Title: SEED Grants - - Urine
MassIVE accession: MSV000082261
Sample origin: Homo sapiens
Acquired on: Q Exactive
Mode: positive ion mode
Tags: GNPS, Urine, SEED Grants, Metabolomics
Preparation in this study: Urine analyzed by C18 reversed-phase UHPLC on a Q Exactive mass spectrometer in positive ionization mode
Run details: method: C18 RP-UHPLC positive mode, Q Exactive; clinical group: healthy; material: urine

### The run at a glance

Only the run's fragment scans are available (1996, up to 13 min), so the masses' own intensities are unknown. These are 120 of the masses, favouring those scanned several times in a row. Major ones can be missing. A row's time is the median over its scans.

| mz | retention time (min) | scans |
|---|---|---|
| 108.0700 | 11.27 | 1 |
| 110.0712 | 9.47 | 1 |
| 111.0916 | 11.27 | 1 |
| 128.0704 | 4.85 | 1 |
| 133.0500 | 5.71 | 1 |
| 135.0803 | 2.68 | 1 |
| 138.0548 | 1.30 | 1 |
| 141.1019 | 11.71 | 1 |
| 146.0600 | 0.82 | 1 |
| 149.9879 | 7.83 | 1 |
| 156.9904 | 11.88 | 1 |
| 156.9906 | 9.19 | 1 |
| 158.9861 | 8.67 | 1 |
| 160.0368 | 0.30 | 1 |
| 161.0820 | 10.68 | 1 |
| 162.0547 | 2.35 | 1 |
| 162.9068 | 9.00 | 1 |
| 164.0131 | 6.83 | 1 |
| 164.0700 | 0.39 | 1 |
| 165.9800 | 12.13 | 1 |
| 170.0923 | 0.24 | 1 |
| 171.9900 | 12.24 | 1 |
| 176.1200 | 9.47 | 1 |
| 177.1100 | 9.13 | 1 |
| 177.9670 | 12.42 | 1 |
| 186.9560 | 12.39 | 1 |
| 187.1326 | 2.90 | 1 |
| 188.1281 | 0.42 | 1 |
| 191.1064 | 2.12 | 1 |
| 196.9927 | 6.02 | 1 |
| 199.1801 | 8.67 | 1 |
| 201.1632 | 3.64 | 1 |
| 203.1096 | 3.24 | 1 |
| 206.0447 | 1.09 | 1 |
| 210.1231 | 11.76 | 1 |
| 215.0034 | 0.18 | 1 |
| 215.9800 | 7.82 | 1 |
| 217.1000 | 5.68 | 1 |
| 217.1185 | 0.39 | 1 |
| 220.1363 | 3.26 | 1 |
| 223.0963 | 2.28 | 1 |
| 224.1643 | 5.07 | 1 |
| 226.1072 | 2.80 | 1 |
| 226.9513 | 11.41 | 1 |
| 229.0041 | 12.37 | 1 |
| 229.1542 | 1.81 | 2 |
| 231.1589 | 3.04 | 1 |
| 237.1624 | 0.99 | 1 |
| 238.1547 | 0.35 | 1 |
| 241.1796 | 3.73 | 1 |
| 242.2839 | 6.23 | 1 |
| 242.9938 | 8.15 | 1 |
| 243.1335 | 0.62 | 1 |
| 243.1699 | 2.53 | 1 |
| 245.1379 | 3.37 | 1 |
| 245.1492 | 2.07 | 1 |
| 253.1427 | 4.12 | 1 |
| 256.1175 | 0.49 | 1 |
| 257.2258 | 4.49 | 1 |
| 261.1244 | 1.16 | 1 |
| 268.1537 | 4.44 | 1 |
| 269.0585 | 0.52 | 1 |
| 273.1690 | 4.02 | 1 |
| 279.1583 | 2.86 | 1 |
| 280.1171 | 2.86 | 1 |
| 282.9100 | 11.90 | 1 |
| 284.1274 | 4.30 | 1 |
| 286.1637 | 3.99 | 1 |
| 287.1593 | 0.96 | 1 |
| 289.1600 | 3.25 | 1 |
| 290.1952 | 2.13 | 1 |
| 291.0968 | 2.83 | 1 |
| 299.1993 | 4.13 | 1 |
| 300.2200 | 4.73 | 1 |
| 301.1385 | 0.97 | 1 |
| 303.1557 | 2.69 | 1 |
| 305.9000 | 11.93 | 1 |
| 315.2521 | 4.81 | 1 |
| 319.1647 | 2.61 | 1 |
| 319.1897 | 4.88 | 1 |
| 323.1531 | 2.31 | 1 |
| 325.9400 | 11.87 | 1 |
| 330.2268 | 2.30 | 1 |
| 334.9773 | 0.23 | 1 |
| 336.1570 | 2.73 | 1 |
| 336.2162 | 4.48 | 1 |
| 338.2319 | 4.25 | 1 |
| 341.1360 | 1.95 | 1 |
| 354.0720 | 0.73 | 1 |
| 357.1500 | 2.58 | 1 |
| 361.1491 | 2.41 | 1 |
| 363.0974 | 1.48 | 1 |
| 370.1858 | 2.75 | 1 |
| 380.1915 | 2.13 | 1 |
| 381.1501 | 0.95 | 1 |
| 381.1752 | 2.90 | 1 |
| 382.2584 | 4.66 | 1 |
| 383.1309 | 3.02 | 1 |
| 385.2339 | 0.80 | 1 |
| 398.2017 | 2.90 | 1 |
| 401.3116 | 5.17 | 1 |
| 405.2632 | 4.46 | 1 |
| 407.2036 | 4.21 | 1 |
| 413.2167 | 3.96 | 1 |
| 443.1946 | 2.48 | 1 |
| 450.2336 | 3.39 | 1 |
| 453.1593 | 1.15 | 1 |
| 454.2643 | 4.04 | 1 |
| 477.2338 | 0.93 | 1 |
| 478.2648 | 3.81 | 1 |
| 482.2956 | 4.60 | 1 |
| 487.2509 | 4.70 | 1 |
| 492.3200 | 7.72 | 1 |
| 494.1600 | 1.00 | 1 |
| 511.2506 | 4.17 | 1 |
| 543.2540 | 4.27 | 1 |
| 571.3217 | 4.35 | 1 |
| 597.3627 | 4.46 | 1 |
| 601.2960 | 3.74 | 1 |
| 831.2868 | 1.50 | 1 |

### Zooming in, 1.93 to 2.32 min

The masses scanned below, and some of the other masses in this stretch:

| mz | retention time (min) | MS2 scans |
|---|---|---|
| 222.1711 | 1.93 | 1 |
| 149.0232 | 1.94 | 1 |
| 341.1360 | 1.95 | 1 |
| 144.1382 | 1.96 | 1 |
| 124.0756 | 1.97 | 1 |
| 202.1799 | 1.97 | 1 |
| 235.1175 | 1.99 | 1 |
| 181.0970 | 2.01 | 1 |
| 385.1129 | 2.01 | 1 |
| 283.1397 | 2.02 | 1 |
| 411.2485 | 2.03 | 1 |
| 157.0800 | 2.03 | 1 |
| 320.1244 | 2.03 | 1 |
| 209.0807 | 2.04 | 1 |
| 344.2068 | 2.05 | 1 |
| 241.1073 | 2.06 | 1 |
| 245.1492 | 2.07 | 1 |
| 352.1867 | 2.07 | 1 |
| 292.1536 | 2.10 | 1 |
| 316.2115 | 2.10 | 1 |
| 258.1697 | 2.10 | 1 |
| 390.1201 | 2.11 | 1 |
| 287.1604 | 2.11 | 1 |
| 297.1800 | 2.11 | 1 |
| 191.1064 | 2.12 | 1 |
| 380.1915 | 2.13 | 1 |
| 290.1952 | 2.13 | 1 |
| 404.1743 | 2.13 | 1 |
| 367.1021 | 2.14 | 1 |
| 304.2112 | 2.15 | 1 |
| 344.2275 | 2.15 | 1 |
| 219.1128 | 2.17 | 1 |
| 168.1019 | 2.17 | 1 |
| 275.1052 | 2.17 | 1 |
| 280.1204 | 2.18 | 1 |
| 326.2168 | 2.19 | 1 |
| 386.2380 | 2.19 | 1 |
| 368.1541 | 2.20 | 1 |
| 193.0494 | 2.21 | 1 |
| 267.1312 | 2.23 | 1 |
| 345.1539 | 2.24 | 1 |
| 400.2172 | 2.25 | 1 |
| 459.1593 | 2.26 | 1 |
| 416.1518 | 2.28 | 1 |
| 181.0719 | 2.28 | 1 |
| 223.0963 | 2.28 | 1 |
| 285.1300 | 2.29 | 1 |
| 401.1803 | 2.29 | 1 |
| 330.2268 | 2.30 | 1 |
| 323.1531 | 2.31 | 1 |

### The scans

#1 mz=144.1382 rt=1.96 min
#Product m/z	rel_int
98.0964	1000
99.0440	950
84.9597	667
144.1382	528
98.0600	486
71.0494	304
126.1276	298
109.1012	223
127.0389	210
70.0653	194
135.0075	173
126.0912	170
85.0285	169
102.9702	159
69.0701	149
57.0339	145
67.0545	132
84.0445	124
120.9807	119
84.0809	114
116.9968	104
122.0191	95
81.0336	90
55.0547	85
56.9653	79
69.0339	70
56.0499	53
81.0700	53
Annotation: Likely formula C8H17NO ([M+H]+, ion C8H18NO+).

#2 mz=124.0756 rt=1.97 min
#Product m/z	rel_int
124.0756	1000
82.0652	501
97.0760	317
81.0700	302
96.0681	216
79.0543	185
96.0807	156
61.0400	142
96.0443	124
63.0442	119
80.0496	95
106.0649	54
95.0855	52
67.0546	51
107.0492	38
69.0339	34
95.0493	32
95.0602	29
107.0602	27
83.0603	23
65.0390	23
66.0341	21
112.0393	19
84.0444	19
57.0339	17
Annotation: Ion formula C7H10NO+; adduct and structure open.

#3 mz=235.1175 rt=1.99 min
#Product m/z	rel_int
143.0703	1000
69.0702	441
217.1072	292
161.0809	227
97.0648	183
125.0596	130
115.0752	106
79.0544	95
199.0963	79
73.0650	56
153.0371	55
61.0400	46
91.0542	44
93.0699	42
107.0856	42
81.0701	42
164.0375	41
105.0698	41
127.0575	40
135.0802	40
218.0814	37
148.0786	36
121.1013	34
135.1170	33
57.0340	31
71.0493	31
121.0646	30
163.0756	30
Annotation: Likely formula C10H18O6 ([M+H]+, ion C10H19O6+).
Chance of each structure for C10H18O6 [M+H]+: 7-(2,3-dihydroxypropoxy)-7-oxoheptanoic acid, O=C(O)CCCCCC(=O)OCC(O)CO (in silico): 0.12; O=C(O)CCCCCC(=O)OC(CO)CO (in silico): 0.05; CC(CC(C)C(=O)OC(CO)CO)C(=O)O: 0.03; not listed: 0.80

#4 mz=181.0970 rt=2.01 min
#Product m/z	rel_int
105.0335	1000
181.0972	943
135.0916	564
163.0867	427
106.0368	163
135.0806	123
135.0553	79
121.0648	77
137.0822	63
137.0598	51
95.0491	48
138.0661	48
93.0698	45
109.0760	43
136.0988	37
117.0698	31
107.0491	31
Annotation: Ion formula C9H13N2O2+; adduct and structure open.

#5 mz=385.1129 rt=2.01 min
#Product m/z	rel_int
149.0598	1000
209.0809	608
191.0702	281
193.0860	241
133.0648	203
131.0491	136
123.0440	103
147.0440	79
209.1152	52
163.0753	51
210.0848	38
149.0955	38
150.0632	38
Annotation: Ion formula C17H21O10+; adduct and structure open.

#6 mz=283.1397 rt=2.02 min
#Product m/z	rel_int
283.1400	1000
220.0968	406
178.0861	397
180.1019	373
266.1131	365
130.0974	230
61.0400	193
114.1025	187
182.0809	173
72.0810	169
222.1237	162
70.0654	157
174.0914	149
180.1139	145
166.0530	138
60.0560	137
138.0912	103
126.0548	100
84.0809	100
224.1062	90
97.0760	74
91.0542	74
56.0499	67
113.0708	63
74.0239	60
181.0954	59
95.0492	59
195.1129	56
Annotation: Likely formula C12H18N4O4 ([M+H]+, ion C12H19N4O4+).

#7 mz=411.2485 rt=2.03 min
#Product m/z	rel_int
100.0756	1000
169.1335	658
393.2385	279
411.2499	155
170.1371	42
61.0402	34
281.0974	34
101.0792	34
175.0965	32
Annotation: Tentative composition C21H35N2O6+.

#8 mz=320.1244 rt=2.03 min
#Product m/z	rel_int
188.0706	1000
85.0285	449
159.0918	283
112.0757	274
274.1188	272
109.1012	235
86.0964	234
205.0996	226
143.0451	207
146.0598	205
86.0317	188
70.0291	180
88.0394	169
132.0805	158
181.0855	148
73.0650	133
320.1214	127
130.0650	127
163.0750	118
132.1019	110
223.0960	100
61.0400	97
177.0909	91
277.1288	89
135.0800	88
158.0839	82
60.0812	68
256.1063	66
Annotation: Likely formula C15H17N3O5 ([M+H]+, ion C15H18N3O5+).
Chance of each structure for C15H17N3O5 [M+H]+: aspartyltryptophan, NC(CC(=O)O)C(=O)NC(Cc1c[nH]c2ccccc12)C(=O)O: 0.44; not listed: 0.56

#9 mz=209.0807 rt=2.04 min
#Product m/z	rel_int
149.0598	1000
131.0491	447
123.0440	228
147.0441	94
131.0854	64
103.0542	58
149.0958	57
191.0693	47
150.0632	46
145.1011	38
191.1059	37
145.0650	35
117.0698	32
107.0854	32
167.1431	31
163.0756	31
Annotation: Ion formula C11H13O4+; adduct and structure open.

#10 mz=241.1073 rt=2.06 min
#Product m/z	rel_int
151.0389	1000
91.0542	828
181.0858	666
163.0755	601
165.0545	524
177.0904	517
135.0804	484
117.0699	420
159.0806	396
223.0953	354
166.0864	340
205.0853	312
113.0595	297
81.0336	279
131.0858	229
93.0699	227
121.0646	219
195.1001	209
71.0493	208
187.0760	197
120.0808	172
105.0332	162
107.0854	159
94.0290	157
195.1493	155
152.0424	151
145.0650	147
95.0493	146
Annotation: Formula only (level 4): ion C12H17O5+; adduct uncertain.

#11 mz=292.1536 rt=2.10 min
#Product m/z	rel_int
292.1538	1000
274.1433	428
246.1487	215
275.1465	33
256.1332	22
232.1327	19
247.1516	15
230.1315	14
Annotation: Likely formula C16H21NO4 ([M+H]+, ion C16H22NO4+).
Chance of each structure for C16H21NO4 [M+H]+: O=C1CC2CC3C(=O)C4(O)N5CCCC13C4(C2)C(O)CC5: 0.21; O=C1C=C2C(O)(CCCN3CCC4=CCC(O)CC423)CO1: 0.04; not listed: 0.75

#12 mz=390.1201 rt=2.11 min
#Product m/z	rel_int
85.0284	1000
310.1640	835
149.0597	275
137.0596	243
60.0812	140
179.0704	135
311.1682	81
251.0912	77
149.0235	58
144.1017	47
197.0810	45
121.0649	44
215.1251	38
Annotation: Likely formula C16H23NO8S ([M+H]+, ion C16H24NO8S+).
Chance of each structure for C16H23NO8S [M+H]+: C[N+](C)(C)CC(CC(=O)[O-])OC(=O)CCc1cccc(OS(=O)(=O)O)c1 (in silico): 0.16; not listed: 0.84

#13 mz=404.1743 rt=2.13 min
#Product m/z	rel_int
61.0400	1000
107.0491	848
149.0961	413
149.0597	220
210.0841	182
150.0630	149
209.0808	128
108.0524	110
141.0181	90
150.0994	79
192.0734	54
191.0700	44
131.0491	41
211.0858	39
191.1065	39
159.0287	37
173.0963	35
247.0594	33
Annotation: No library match. No formula scored well. By mass alone: 149.0961 C10H13O+, 107.0491 C7H7O+.

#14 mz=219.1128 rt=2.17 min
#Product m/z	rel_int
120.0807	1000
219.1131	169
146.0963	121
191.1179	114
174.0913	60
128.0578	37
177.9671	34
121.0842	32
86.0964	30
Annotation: Ion formula C12H15N2O2+; adduct and structure open.
Chance of each structure for C12H14N2O2 [M+H]+: Cyclo(L-Phe-Ala), CC1NC(=O)C(Cc2ccccc2)NC1=O: 0.46; not listed: 0.54

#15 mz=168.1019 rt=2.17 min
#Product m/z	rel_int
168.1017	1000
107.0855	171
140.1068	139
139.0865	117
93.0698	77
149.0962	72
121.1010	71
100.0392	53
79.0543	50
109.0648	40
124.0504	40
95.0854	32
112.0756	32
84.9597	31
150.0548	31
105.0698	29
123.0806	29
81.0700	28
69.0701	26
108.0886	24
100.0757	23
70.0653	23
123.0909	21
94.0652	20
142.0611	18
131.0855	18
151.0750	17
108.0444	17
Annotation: Ion formula C9H14NO2+; adduct and structure open.
Chance of each structure for C9H13NO2 [M+H]+: Ethinamate, C#CC1(OC(N)=O)CCCCC1: 0.34; Azaspirodecanedione, O=C1CC2(CCCC2)CC(=O)N1: 0.11; not listed: 0.55

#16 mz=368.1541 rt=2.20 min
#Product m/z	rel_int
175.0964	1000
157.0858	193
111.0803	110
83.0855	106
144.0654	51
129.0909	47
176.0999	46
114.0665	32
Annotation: Likely formula C14H22O10 ([M+NH4]+, ion C14H26NO10+).
Chance of each structure for C14H22O10 [M+NH4]+: O=C(O)CCCCCCC(=O)OC1OC(C(=O)O)C(O)C(O)C1O (in silico): 0.16; not listed: 0.84

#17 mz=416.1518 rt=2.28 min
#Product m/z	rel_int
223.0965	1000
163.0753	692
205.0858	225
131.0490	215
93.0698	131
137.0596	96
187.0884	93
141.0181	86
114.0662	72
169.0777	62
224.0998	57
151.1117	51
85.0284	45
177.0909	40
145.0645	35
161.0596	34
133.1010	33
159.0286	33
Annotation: Ion formula C16H27NNaO10+; adduct and structure open. This ion alone may not settle the call.

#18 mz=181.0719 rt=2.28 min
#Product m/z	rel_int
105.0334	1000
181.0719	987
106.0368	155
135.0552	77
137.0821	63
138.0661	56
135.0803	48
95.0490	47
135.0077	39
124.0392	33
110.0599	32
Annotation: Ion formula C7H9N4O2+; adduct and structure open.

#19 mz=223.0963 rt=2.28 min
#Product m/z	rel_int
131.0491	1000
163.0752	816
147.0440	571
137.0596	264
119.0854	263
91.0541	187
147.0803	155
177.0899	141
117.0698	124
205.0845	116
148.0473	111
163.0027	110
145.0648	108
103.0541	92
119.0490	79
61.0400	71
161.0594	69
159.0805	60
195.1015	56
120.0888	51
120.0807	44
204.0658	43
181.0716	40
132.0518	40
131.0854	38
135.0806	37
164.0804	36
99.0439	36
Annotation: Ion formula C12H15O4+; adduct and structure open.

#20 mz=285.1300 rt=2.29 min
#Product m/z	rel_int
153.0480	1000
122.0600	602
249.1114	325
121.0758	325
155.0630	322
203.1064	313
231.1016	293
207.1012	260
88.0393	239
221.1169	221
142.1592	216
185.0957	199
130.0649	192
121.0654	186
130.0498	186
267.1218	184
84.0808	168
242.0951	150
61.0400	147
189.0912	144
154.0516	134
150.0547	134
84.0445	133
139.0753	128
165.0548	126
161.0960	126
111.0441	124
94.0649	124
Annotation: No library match. No formula scored well. By mass alone: 130.0649 C9H8N+, 121.0758 C7H9N2+, 121.0654 C8H9O+, 88.0393 C3H6NO2+, 84.0808 C5H10N+.

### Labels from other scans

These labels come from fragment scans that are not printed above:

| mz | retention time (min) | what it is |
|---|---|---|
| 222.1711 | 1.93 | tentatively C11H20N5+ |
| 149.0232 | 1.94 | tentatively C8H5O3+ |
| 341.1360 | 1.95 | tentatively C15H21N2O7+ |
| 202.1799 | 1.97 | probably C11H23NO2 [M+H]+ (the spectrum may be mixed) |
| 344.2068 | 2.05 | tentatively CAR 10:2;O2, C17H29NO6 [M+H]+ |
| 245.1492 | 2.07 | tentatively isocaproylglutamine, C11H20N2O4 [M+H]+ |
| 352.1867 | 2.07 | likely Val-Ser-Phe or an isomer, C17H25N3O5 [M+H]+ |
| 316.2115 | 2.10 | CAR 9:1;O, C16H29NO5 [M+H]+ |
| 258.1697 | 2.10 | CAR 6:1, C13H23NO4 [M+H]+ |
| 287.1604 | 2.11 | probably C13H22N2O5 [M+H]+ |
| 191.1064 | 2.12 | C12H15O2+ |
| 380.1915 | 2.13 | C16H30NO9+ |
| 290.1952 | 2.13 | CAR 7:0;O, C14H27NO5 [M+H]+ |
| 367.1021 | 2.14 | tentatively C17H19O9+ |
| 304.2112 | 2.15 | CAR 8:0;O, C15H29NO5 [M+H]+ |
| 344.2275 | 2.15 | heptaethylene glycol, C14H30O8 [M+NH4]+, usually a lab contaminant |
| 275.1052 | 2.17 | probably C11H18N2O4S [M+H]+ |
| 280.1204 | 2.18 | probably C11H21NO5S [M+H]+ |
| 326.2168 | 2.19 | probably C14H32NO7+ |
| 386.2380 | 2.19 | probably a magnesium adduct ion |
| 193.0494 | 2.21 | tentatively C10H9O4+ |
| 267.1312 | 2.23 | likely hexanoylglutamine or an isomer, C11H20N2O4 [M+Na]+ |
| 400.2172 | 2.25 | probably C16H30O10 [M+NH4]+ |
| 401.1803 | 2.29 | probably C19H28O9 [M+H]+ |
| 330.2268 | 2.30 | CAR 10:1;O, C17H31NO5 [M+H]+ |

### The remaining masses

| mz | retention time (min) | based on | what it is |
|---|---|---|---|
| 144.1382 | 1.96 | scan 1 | probably C8H17NO [M+H]+ |
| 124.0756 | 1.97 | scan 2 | C7H10NO+ |
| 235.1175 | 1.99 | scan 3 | probably C10H18O6 [M+H]+ |
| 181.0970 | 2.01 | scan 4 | C9H13N2O2+ |
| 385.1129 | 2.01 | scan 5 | C17H21O10+ |
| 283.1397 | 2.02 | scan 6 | probably C12H18N4O4 [M+H]+ |
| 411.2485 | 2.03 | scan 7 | tentatively C21H35N2O6+ |
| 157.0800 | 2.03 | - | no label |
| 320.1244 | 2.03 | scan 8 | probably C15H17N3O5 [M+H]+ |
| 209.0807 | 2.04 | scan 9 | C11H13O4+ |
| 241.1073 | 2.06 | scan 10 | C12H17O5+ |
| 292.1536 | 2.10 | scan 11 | probably C16H21NO4 [M+H]+ |
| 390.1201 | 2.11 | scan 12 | probably C16H23NO8S [M+H]+ |
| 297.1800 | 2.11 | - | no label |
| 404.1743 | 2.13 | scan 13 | no label |
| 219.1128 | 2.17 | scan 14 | C12H15N2O2+ |
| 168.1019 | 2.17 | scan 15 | C9H14NO2+ |
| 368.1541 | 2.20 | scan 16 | probably C14H22O10 [M+NH4]+ |
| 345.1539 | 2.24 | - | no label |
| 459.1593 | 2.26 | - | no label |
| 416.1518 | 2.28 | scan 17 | probably C16H27NNaO10+ |
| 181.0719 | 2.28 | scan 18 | probably C7H9N4O2+ |
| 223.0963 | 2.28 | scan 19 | C12H15O4+ |
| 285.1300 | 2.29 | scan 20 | no label |
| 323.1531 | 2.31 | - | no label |